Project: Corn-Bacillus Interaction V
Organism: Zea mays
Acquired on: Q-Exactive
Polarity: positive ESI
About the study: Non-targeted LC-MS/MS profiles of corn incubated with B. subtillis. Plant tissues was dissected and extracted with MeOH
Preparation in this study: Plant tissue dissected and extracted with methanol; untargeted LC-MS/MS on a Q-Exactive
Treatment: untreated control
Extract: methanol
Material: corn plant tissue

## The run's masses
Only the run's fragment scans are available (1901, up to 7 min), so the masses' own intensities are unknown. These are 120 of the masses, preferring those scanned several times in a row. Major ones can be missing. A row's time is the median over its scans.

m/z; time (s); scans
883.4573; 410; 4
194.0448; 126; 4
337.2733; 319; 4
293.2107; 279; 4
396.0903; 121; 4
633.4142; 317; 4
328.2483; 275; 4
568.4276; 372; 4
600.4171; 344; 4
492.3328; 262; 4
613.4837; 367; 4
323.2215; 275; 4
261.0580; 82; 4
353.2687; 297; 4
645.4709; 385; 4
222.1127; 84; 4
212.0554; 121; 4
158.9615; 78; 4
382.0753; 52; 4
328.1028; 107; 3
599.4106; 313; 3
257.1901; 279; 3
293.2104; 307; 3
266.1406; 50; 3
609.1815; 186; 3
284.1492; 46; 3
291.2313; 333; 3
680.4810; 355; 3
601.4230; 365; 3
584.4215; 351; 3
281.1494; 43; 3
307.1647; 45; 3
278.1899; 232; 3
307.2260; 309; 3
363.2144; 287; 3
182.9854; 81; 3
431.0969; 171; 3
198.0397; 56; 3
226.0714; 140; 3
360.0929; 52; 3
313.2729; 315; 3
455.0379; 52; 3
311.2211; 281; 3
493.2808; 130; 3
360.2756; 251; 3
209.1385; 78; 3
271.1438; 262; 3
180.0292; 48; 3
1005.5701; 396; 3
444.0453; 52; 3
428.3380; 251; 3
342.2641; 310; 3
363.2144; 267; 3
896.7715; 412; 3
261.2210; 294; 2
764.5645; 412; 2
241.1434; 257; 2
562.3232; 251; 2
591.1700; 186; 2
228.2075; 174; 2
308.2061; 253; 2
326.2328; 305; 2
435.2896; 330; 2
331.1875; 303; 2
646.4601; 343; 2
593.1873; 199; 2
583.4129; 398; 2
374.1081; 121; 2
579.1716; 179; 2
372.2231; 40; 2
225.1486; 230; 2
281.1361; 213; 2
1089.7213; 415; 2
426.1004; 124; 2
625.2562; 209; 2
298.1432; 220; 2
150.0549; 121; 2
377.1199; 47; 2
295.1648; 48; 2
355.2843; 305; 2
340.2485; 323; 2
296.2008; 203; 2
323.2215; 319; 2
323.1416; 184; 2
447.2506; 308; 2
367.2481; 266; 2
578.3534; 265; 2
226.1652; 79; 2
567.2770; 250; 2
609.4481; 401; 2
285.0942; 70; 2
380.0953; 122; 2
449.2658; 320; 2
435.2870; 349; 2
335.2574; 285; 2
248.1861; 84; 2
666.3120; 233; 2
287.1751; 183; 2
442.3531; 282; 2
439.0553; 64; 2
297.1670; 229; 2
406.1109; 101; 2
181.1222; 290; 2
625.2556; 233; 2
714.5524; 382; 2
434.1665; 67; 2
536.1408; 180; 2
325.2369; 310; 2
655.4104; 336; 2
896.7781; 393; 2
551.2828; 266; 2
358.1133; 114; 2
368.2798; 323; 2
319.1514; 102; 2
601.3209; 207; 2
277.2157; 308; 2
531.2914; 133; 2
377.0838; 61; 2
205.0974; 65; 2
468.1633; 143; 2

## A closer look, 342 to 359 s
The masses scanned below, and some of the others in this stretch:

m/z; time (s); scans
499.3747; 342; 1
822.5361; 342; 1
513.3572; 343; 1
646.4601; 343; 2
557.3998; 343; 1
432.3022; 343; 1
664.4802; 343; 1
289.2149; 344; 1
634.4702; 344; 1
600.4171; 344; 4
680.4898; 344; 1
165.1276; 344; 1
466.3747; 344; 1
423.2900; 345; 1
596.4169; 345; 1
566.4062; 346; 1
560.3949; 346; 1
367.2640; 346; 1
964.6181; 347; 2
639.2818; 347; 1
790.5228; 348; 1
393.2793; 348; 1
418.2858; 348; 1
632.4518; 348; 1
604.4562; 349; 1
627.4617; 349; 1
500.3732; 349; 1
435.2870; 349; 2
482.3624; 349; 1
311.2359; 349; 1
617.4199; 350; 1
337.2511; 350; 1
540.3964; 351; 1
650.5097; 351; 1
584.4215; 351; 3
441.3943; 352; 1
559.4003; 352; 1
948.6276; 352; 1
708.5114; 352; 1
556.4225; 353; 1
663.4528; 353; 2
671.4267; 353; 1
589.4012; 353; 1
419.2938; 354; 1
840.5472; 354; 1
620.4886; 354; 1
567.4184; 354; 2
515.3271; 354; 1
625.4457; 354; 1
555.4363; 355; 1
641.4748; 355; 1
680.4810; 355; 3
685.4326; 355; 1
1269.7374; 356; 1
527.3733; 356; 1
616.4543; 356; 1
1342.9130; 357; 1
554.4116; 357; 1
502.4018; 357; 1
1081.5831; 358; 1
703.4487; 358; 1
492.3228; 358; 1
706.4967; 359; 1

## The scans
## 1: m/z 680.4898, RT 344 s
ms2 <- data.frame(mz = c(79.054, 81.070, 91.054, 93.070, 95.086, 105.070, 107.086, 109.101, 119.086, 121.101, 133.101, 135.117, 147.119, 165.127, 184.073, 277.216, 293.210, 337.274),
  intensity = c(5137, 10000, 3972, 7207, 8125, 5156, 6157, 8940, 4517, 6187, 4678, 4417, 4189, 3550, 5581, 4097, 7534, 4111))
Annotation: Fragments with one fitting formula: 135.117 C10H15+, 133.101 C10H13+, 119.086 C9H11+, 109.101 C8H13+, 107.086 C8H11+, 105.070 C8H9+, 95.086 C7H11+, 93.070 C7H9+, 91.054 C7H7+, 81.070 C6H9+, 79.054 C6H7+. Tentative formulas, best first: C42H66NO6+ 0.18. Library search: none.

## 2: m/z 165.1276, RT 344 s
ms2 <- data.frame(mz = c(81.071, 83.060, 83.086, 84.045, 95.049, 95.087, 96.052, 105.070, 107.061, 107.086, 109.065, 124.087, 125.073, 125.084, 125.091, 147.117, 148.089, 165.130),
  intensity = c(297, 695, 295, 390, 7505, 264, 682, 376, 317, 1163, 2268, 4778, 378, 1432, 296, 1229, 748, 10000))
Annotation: Losses from the precursor: H2O to 147.117, C4H8 to 109.065. Fragments with one fitting formula: 147.117 C11H15+, 107.086 C8H11+, 105.070 C8H9+. No confident formula. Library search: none.

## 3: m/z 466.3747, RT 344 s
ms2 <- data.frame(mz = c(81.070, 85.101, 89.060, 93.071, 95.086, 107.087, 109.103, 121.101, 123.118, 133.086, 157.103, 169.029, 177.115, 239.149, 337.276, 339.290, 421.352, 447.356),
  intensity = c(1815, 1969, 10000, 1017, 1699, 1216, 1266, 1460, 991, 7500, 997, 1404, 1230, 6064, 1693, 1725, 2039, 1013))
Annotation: Likely formula C24H48O7 ([M+NH4]+, ion C24H52NO7+). Estimated probability 0.90.
Annotated peaks: 81.070 C6H9+; 85.101 C6H13+; 93.071 C7H9+; 95.086 C7H11+; 239.149 C10H23O6+; 337.276 C21H37O3+; 339.290 C21H39O3+; 421.352 C23H49O6+ (loss of CH3NO)

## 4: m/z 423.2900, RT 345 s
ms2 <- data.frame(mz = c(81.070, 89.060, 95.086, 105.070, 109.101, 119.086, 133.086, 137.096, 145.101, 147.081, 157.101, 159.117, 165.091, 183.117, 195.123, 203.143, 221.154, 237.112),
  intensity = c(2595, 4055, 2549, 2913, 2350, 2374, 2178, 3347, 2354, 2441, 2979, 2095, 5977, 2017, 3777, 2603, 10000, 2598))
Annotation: Ion formula C28H39O3+; adduct and structure open. Estimated probability 0.93.
Annotated peaks: 81.070 C6H9+; 95.086 C7H11+; 105.070 C8H9+; 109.101 C8H13+; 119.086 C9H11+; 137.096 C9H13O+; 145.101 C11H13+; 147.081 C10H11O+; 157.101 C12H13+; 159.117 C12H15+; 165.091 C10H13O2+; 183.117 C14H15+; 203.143 C14H19O+; 221.154 C14H21O2+

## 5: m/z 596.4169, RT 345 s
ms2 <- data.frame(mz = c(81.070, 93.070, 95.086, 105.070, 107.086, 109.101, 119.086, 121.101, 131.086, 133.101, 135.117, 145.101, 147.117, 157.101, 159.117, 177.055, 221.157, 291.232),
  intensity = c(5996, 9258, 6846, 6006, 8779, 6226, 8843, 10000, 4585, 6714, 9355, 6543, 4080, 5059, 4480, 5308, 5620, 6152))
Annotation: Fragments with one fitting formula: 159.117 C12H15+, 157.101 C12H13+, 147.117 C11H15+, 145.101 C11H13+, 135.117 C10H15+, 133.101 C10H13+, 131.086 C10H11+, 119.086 C9H11+, 109.101 C8H13+, 107.086 C8H11+, 105.070 C8H9+, 95.086 C7H11+, 93.070 C7H9+, 81.070 C6H9+. Tentative formulas, best first: C33H58NO8+ 0.49. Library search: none.

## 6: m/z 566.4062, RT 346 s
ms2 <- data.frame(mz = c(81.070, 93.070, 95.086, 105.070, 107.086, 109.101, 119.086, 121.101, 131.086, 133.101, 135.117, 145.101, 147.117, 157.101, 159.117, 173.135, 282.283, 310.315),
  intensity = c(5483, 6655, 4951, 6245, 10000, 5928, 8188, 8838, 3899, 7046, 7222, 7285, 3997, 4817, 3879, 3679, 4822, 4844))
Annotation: Ion formula C32H56NO7+; adduct and structure open. Another ion of the same compound would help confirm this. Estimated probability 0.91.
Annotated peaks: 81.070 C6H9+; 93.070 C7H9+; 95.086 C7H11+; 105.070 C8H9+; 107.086 C8H11+; 109.101 C8H13+; 119.086 C9H11+; 131.086 C10H11+; 133.101 C10H13+; 135.117 C10H15+; 145.101 C11H13+; 147.117 C11H15+; 157.101 C12H13+; 159.117 C12H15+

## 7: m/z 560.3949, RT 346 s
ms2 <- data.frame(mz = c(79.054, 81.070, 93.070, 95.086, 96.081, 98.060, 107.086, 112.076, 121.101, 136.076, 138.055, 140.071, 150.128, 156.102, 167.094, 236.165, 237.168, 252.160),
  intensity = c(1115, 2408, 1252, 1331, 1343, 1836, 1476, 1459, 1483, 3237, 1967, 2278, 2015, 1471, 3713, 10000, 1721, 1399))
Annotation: Tentative formulas, best first: C33H54NO6+ 0.59. Under C33H54NO6+: fragments: 252.160 C14H22NO3+, 236.165 C14H22NO2+, 156.102 C8H14NO2+, 150.128 C10H16N+, 107.086 C8H11+, 95.086 C7H11+, 93.070 C7H9+, 81.070 C6H9+, 79.054 C6H7+. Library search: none.

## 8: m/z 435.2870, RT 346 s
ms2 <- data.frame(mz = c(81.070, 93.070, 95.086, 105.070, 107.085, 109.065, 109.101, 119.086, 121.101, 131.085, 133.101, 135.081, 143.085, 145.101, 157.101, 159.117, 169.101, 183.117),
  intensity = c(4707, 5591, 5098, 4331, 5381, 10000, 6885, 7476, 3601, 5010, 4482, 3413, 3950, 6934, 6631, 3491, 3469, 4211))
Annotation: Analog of Drospirenone (CC12CCC(=O)C=C1C1CC1C1C2CCC2(C)C1C1CC1C21CCC(=O)O1); mass difference +68.0626, +C5H8. Formula C29H38O3, [M+H]+. Treat the relationship as a lead only.
Annotated peaks: 81.070 C6H9+; 93.070 C7H9+; 95.086 C7H11+; 105.070 C8H9+; 107.085 C8H11+; 109.065 C7H9O+; 119.086 C9H11+; 131.085 C10H11+; 133.101 C10H13+; 135.081 C9H11O+; 143.085 C11H11+; 145.101 C11H13+; 157.101 C12H13+; 159.117 C12H15+; 169.101 C13H13+; 183.117 C14H15+

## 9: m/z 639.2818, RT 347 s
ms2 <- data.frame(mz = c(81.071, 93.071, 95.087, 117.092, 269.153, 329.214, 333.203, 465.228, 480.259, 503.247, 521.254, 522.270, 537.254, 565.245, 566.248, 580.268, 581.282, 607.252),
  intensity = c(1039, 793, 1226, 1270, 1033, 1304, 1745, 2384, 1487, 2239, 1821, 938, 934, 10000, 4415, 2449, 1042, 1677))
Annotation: Best ion formula, uncertain: C36H39N4O7+.

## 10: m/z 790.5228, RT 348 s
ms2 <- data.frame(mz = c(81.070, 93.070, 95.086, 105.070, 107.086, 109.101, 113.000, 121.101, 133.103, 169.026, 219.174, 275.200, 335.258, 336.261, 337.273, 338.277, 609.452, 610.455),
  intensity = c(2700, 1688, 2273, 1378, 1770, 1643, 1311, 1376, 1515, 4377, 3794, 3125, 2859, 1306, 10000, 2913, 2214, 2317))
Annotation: Fragments with one fitting formula: 109.101 C8H13+, 107.086 C8H11+, 105.070 C8H9+, 95.086 C7H11+, 93.070 C7H9+, 81.070 C6H9+. No confident formula. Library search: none.

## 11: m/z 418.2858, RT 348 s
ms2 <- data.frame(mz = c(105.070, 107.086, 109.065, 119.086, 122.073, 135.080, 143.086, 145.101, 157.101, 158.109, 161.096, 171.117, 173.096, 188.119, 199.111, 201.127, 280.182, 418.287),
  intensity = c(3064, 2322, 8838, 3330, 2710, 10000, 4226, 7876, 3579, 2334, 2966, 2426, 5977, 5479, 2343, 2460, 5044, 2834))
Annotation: Tentative formulas, best first: C27H36N3O+ 0.52. The first would be C27H35N3O as [M+H]+. Under C27H36N3O+: fragment formulas: 280.182 C18H22N3+, 201.127 C14H17O+, 199.111 C14H15O+, 173.096 C12H13O+, 171.117 C13H15+, 161.096 C11H13O+, 157.101 C12H13+, 145.101 C11H13+, 143.086 C11H11+, 135.080 C9H11O+, 119.086 C9H11+, 109.065 C7H9O+, 107.086 C8H11+, 105.070 C8H9+. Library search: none.

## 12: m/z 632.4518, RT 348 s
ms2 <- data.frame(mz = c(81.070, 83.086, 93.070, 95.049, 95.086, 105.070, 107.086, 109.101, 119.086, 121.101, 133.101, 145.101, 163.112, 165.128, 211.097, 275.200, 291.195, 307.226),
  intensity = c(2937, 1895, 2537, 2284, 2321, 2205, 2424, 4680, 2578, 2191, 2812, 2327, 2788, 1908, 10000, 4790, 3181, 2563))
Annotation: Best ion formula, uncertain: C37H62NO7+. Another ion of the same compound would help confirm this. Estimated probability 0.63.
Annotated peaks: 81.070 C6H9+; 83.086 C6H11+; 93.070 C7H9+; 95.049 C6H7O+; 95.086 C7H11+; 105.070 C8H9+; 107.086 C8H11+; 109.101 C8H13+; 119.086 C9H11+; 133.101 C10H13+; 145.101 C11H13+; 163.112 C11H15O+; 165.128 C11H17O+; 211.097 C11H15O4+; 275.200 C18H27O2+; 291.195 C18H27O3+; 307.226 C19H31O3+

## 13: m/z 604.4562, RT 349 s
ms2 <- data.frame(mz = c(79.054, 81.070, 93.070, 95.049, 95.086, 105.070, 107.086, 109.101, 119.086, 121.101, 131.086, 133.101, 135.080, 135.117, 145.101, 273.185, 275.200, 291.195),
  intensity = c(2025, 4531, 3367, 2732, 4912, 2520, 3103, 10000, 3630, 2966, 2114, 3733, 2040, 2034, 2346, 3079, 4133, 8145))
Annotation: Tentative formulas, best first: C36H62NO6+ 0.56. The first would be C36H58O6 as [M+NH4]+. Under C36H62NO6+: fragment formulas: 291.195 C18H27O3+, 275.200 C18H27O2+, 273.185 C18H25O2+, 145.101 C11H13+, 135.117 C10H15+, 135.080 C9H11O+, 133.101 C10H13+, 131.086 C10H11+, 119.086 C9H11+, 109.101 C8H13+, 107.086 C8H11+, 105.070 C8H9+, 95.086 C7H11+, 95.049 C6H7O+, 93.070 C7H9+, 81.070 C6H9+, 79.054 C6H7+. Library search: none. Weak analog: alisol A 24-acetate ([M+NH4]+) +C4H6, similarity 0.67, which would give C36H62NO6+.

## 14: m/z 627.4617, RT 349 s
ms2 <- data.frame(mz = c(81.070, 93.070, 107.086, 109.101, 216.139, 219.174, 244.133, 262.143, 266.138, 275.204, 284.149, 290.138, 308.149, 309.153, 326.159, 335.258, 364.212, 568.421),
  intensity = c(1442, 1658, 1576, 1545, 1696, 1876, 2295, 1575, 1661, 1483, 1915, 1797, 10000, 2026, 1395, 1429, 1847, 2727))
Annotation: Best ion formula, uncertain: C34H63N2O8+. This scan alone may not settle the call. Estimated probability 0.67.
Annotated peaks: 81.070 C6H9+; 93.070 C7H9+; 107.086 C8H11+; 109.101 C8H13+; 216.139 C14H18NO+; 219.174 C15H23O+; 244.133 C15H18NO2+; 262.143 C15H20NO3+; 266.138 C14H20NO4+; 284.149 C14H22NO5+; 290.138 C16H20NO4+; 308.149 C16H22NO5+; 326.159 C16H24NO6+; 335.258 C21H35O3+; 568.421 C32H58NO7+ (loss of C2H5NO)

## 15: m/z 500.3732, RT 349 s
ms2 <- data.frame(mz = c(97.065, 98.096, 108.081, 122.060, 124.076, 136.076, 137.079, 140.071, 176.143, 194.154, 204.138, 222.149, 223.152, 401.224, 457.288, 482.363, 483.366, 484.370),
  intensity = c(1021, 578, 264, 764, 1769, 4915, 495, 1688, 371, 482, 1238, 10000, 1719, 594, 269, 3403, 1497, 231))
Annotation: Ion formula C31H50NO4+; adduct and structure open. Estimated probability 0.92.
Annotated peaks: 97.065 C6H9O+; 98.096 C6H12N+; 122.060 C7H8NO+; 124.076 C7H10NO+; 136.076 C8H10NO+; 140.071 C7H10NO2+; 194.154 C12H20NO+; 204.138 C13H18NO+; 222.149 C13H20NO2+; 482.363 C31H48NO3+ (loss of H2O)

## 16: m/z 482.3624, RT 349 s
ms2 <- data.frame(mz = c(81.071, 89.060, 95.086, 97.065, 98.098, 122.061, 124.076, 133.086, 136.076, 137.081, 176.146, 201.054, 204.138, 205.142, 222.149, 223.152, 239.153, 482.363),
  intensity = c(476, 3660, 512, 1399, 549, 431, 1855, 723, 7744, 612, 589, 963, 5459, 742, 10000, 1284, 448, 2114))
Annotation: Best ion formula, uncertain: C31H48NO3+. Another ion of the same compound would help confirm this. Estimated probability 0.89.
Annotated peaks: 81.071 C6H9+; 95.086 C7H11+; 97.065 C6H9O+; 124.076 C7H10NO+; 136.076 C8H10NO+; 201.054 C12H9O3+; 204.138 C13H18NO+; 222.149 C13H20NO2+; 482.363 precursor

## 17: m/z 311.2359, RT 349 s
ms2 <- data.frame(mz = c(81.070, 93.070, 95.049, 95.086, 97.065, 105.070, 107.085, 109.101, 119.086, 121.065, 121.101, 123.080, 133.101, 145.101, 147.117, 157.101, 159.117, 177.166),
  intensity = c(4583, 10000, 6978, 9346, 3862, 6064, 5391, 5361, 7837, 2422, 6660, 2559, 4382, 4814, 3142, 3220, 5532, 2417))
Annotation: Ion formula C22H31O+; adduct and structure open. Estimated probability 0.99.
Annotated peaks: 81.070 C6H9+; 93.070 C7H9+; 95.049 C6H7O+; 95.086 C7H11+; 97.065 C6H9O+; 105.070 C8H9+; 107.085 C8H11+; 109.101 C8H13+; 119.086 C9H11+ (loss of C13H20O); 121.065 C8H9O+ (loss of C14H22); 123.080 C8H11O+ (loss of C14H20); 133.101 C10H13+ (loss of C12H18O); 145.101 C11H13+ (loss of C11H18O); 147.117 C11H15+ (loss of C11H16O); 157.101 C12H13+ (loss of C10H18O); 159.117 C12H15+ (loss of C10H16O)
Structure candidates, most likely first: Desogestrel, C#CC1(O)CCC2C3CCC4=CCCCC4C3C(=C)CC21CC as [M+H]+, p=7%; CC(C=CC=C(C)C1=CC2=C(C)CCCC2(C)CCC1)=CC=O as [M+H]+, p=7%; CC(C=CC=C(C)C1=CC2=C(CCC1)CCCC2(C)C)=CC=O as [M+H]+, p=6%; CC12Cc3cocc3CC1CCC1C2CCC2(C)C1CCC2(C)O as [M+H-H2O]+, p=4%; something else, p=76%

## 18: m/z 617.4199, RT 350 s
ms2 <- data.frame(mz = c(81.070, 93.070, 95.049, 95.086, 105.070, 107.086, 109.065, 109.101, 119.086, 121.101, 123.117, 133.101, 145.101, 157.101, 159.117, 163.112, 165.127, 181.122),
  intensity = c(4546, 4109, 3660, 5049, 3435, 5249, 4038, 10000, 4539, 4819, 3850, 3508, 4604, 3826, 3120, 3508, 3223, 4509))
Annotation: Likely formula C40H56O5 ([M+H]+, ion C40H57O5+). Estimated probability 0.84. Likely class: Prenol lipids.
Annotated peaks: 81.070 C6H9+; 93.070 C7H9+; 95.049 C6H7O+; 95.086 C7H11+; 105.070 C8H9+; 107.086 C8H11+; 109.065 C7H9O+; 109.101 C8H13+; 119.086 C9H11+; 123.117 C9H15+; 133.101 C10H13+; 145.101 C11H13+; 157.101 C12H13+; 159.117 C12H15+; 163.112 C11H15O+; 165.127 C11H17O+; 181.122 C11H17O2+

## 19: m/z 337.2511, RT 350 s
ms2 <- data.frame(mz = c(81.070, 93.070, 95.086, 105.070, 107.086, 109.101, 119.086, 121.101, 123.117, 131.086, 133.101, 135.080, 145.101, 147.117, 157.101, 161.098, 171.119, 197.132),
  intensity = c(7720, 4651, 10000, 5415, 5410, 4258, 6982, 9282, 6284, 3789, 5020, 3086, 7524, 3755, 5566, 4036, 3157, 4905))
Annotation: Best ion formula, uncertain: C24H33O+. Estimated probability 0.77.
Annotated peaks: 81.070 C6H9+; 93.070 C7H9+; 95.086 C7H11+; 105.070 C8H9+; 107.086 C8H11+; 109.101 C8H13+; 119.086 C9H11+; 123.117 C9H15+; 131.086 C10H11+; 133.101 C10H13+; 135.080 C9H11O+; 145.101 C11H13+ (loss of C13H20O); 147.117 C11H15+ (loss of C13H18O); 157.101 C12H13+ (loss of C12H20O); 197.132 C15H17+ (loss of C9H16O)

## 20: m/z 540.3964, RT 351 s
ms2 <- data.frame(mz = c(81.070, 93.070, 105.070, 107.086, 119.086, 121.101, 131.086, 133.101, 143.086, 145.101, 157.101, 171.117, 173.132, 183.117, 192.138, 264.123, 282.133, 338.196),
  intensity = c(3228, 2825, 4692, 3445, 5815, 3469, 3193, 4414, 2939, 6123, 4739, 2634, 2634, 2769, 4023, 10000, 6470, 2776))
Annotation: Fragments with one fitting formula: 173.132 C13H17+, 171.117 C13H15+, 157.101 C12H13+, 145.101 C11H13+, 143.086 C11H11+, 133.101 C10H13+, 131.086 C10H11+, 119.086 C9H11+, 107.086 C8H11+, 105.070 C8H9+, 93.070 C7H9+, 81.070 C6H9+. No confident formula. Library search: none.

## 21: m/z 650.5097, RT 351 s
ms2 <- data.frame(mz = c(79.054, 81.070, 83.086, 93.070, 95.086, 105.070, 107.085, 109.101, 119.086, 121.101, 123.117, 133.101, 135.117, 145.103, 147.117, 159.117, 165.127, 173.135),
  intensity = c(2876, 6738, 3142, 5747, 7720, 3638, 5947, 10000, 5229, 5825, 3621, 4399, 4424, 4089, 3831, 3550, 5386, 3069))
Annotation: Fragments with one fitting formula: 159.117 C12H15+, 147.117 C11H15+, 135.117 C10H15+, 133.101 C10H13+, 123.117 C9H15+, 119.086 C9H11+, 109.101 C8H13+, 107.085 C8H11+, 105.070 C8H9+, 95.086 C7H11+, 93.070 C7H9+, 83.086 C6H11+, 81.070 C6H9+, 79.054 C6H7+. No confident formula. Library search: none.

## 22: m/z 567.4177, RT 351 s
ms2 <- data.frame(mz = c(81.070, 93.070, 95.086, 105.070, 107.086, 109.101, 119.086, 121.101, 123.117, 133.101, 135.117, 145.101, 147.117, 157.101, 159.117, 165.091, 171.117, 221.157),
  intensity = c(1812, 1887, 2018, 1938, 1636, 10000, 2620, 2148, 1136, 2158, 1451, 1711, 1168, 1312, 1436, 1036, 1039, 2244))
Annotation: Likely formula C40H54O2 ([M+H]+, ion C40H55O2+). Estimated probability 0.82. Likely class: Prenol lipids.
Annotated peaks: 81.070 C6H9+; 93.070 C7H9+; 95.086 C7H11+; 105.070 C8H9+; 107.086 C8H11+; 109.101 C8H13+; 119.086 C9H11+; 123.117 C9H15+; 133.101 C10H13+; 135.117 C10H15+; 145.101 C11H13+; 147.117 C11H15+; 157.101 C12H13+; 159.117 C12H15+; 165.091 C10H13O2+; 171.117 C13H15+

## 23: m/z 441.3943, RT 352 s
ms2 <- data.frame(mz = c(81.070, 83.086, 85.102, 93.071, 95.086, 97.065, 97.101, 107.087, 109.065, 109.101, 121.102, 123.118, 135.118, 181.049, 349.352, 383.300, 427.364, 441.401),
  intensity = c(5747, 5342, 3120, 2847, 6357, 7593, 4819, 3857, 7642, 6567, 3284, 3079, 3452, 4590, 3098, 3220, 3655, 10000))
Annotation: Fragments with one fitting formula: 109.101 C8H13+, 97.101 C7H13+, 95.086 C7H11+, 93.071 C7H9+, 85.102 C6H13+, 83.086 C6H11+, 81.070 C6H9+. Tentative formulas, best first: C27H53O4+ 0.33. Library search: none. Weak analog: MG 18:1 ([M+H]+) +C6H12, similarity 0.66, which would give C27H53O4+.

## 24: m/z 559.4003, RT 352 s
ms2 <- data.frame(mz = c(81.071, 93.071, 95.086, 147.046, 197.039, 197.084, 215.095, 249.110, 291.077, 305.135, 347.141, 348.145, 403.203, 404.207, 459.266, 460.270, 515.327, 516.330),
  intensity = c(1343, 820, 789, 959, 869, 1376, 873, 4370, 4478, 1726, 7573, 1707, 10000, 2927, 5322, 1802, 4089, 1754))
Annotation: Best ion formula, uncertain: C32H56NaO6+. Another ion of the same compound would help confirm this. Much of the strong signal is not assigned to this ion.

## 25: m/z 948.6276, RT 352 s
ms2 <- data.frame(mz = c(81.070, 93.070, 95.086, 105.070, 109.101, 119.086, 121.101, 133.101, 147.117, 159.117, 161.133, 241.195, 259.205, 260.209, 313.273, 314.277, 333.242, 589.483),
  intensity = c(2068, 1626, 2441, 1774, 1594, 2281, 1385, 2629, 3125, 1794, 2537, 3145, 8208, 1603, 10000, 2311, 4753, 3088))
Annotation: Fragments with one fitting formula: 161.133 C12H17+, 159.117 C12H15+, 147.117 C11H15+, 133.101 C10H13+, 119.086 C9H11+, 109.101 C8H13+, 105.070 C8H9+, 95.086 C7H11+, 93.070 C7H9+, 81.070 C6H9+. No confident formula. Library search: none.

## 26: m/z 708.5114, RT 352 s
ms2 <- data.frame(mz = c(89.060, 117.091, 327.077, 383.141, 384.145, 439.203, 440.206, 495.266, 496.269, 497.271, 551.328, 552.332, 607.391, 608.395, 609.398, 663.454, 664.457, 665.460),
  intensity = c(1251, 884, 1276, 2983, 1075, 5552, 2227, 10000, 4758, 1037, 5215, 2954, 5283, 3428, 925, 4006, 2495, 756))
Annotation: Losses from the precursor: C2H7N to 663.454. Fragments with one fitting formula: 89.060 C4H9O2+. Tentative formulas, best first: C37H76NO7P2+ 0.12. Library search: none.

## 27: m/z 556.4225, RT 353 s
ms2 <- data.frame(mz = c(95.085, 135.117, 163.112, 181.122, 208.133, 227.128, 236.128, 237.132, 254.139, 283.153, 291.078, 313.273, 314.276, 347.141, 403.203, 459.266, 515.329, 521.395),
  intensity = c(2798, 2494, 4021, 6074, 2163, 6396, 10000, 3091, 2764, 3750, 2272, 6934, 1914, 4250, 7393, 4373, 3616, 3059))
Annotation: Fragments with one fitting formula: 135.117 C10H15+, 95.085 C7H11+. No confident formula. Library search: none.

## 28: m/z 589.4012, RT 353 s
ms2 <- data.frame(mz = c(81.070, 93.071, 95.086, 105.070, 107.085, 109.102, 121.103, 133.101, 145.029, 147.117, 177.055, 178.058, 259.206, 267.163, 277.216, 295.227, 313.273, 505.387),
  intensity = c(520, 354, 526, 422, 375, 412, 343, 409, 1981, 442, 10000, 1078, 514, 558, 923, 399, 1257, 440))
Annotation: Comes out with scan 22, and the two masses fit one molecule, C40H54O2, as [M+H]+ there and [M+Na]+ here. The ion is then C40H54NaO2+.

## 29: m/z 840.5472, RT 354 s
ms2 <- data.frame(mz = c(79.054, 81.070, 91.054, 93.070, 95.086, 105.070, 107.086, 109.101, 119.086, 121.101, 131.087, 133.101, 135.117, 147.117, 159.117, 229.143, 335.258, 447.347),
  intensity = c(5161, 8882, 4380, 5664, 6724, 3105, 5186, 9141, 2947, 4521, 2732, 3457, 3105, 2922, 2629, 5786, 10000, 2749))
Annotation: Fragments with one fitting formula: 159.117 C12H15+, 147.117 C11H15+, 135.117 C10H15+, 133.101 C10H13+, 119.086 C9H11+, 109.101 C8H13+, 107.086 C8H11+, 105.070 C8H9+, 95.086 C7H11+, 93.070 C7H9+, 91.054 C7H7+, 81.070 C6H9+, 79.054 C6H7+. No confident formula. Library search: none.

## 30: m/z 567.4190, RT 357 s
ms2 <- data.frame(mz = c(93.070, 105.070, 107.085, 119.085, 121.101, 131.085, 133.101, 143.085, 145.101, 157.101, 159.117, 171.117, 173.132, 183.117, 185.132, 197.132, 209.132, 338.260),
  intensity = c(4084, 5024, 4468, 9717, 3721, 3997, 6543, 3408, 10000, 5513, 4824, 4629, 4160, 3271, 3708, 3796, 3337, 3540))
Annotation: Likely formula C40H54O2 ([M+H]+, ion C40H55O2+). Estimated probability 0.85.
Annotated peaks: 93.070 C7H9+; 105.070 C8H9+; 107.085 C8H11+; 119.085 C9H11+; 131.085 C10H11+; 133.101 C10H13+; 143.085 C11H11+; 145.101 C11H13+; 157.101 C12H13+; 159.117 C12H15+; 171.117 C13H15+; 173.132 C13H17+; 183.117 C14H15+; 185.132 C14H17+; 197.132 C15H17+; 209.132 C16H17+; 338.260 C24H34O+•

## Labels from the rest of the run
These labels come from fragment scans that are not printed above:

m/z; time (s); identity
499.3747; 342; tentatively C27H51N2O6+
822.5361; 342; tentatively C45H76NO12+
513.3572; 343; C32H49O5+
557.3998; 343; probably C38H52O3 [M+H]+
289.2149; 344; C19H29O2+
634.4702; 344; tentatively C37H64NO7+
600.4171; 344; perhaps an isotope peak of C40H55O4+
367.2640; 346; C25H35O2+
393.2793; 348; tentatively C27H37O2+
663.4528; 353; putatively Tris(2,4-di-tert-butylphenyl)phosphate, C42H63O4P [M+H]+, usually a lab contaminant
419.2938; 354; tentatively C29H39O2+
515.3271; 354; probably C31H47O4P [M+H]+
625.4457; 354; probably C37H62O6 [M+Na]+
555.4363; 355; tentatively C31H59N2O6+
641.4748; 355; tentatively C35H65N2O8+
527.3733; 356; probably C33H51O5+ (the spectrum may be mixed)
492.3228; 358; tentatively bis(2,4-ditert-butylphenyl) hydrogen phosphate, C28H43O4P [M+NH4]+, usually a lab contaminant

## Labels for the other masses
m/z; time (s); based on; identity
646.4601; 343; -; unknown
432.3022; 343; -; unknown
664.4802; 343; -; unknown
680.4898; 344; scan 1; unknown
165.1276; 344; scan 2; unknown
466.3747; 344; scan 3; probably C24H48O7 [M+NH4]+
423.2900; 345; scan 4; C28H39O3+
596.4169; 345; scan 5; unknown
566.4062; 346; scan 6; probably C32H56NO7+
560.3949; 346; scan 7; unknown
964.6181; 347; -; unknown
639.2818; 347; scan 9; tentatively C36H39N4O7+
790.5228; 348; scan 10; unknown
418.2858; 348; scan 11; unknown
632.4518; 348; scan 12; tentatively C37H62NO7+
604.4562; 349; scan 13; unknown
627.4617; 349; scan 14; tentatively C34H63N2O8+
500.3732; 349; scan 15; C31H50NO4+
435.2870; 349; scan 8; probably C29H38O3 [M+H]+
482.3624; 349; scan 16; tentatively C31H48NO3+
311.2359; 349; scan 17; C22H31O+
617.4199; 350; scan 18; probably C40H56O5 [M+H]+
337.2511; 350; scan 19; tentatively C24H33O+
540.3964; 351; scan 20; unknown
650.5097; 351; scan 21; unknown
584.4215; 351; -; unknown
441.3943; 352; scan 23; unknown
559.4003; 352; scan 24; tentatively C32H56NaO6+ (the spectrum may be mixed)
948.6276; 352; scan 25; unknown
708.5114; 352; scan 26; unknown
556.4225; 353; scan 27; unknown
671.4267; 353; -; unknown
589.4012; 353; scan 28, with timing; probably [M+Na]+ of the molecule that gives 567.4184 (C40H54O2)
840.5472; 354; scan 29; unknown
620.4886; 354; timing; probably [M+NH4]+ of the molecule that gives 625.4457 (C37H62O6)
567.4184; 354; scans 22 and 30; probably C40H54O2 [M+H]+
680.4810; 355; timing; probably [M+NH4]+ of the molecule that gives 663.4528 (putatively Tris(2,4-di-tert-butylphenyl)phosphate), usually a lab contaminant
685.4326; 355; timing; probably [M+Na]+ of the molecule that gives 663.4528 (putatively Tris(2,4-di-tert-butylphenyl)phosphate), usually a lab contaminant
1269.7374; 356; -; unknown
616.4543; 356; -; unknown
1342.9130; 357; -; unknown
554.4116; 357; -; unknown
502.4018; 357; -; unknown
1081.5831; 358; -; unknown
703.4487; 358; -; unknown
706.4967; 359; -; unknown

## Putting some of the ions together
- At 353 s, 3 masses probably come from one molecule, putatively Tris(2,4-di-tert-butylphenyl)phosphate (C42H63O4P), usually a lab contaminant: 663.4528 [M+H]+, 685.4326 [M+Na]+ and 680.4810 [M+NH4]+.
- At 354 s, 2 masses probably come from one molecule, C40H54O2: 567.4184 [M+H]+ and 589.4012 [M+Na]+.
- At 354 s, 2 masses probably come from one molecule, C37H62O6: 625.4457 [M+Na]+ and 620.4886 [M+NH4]+.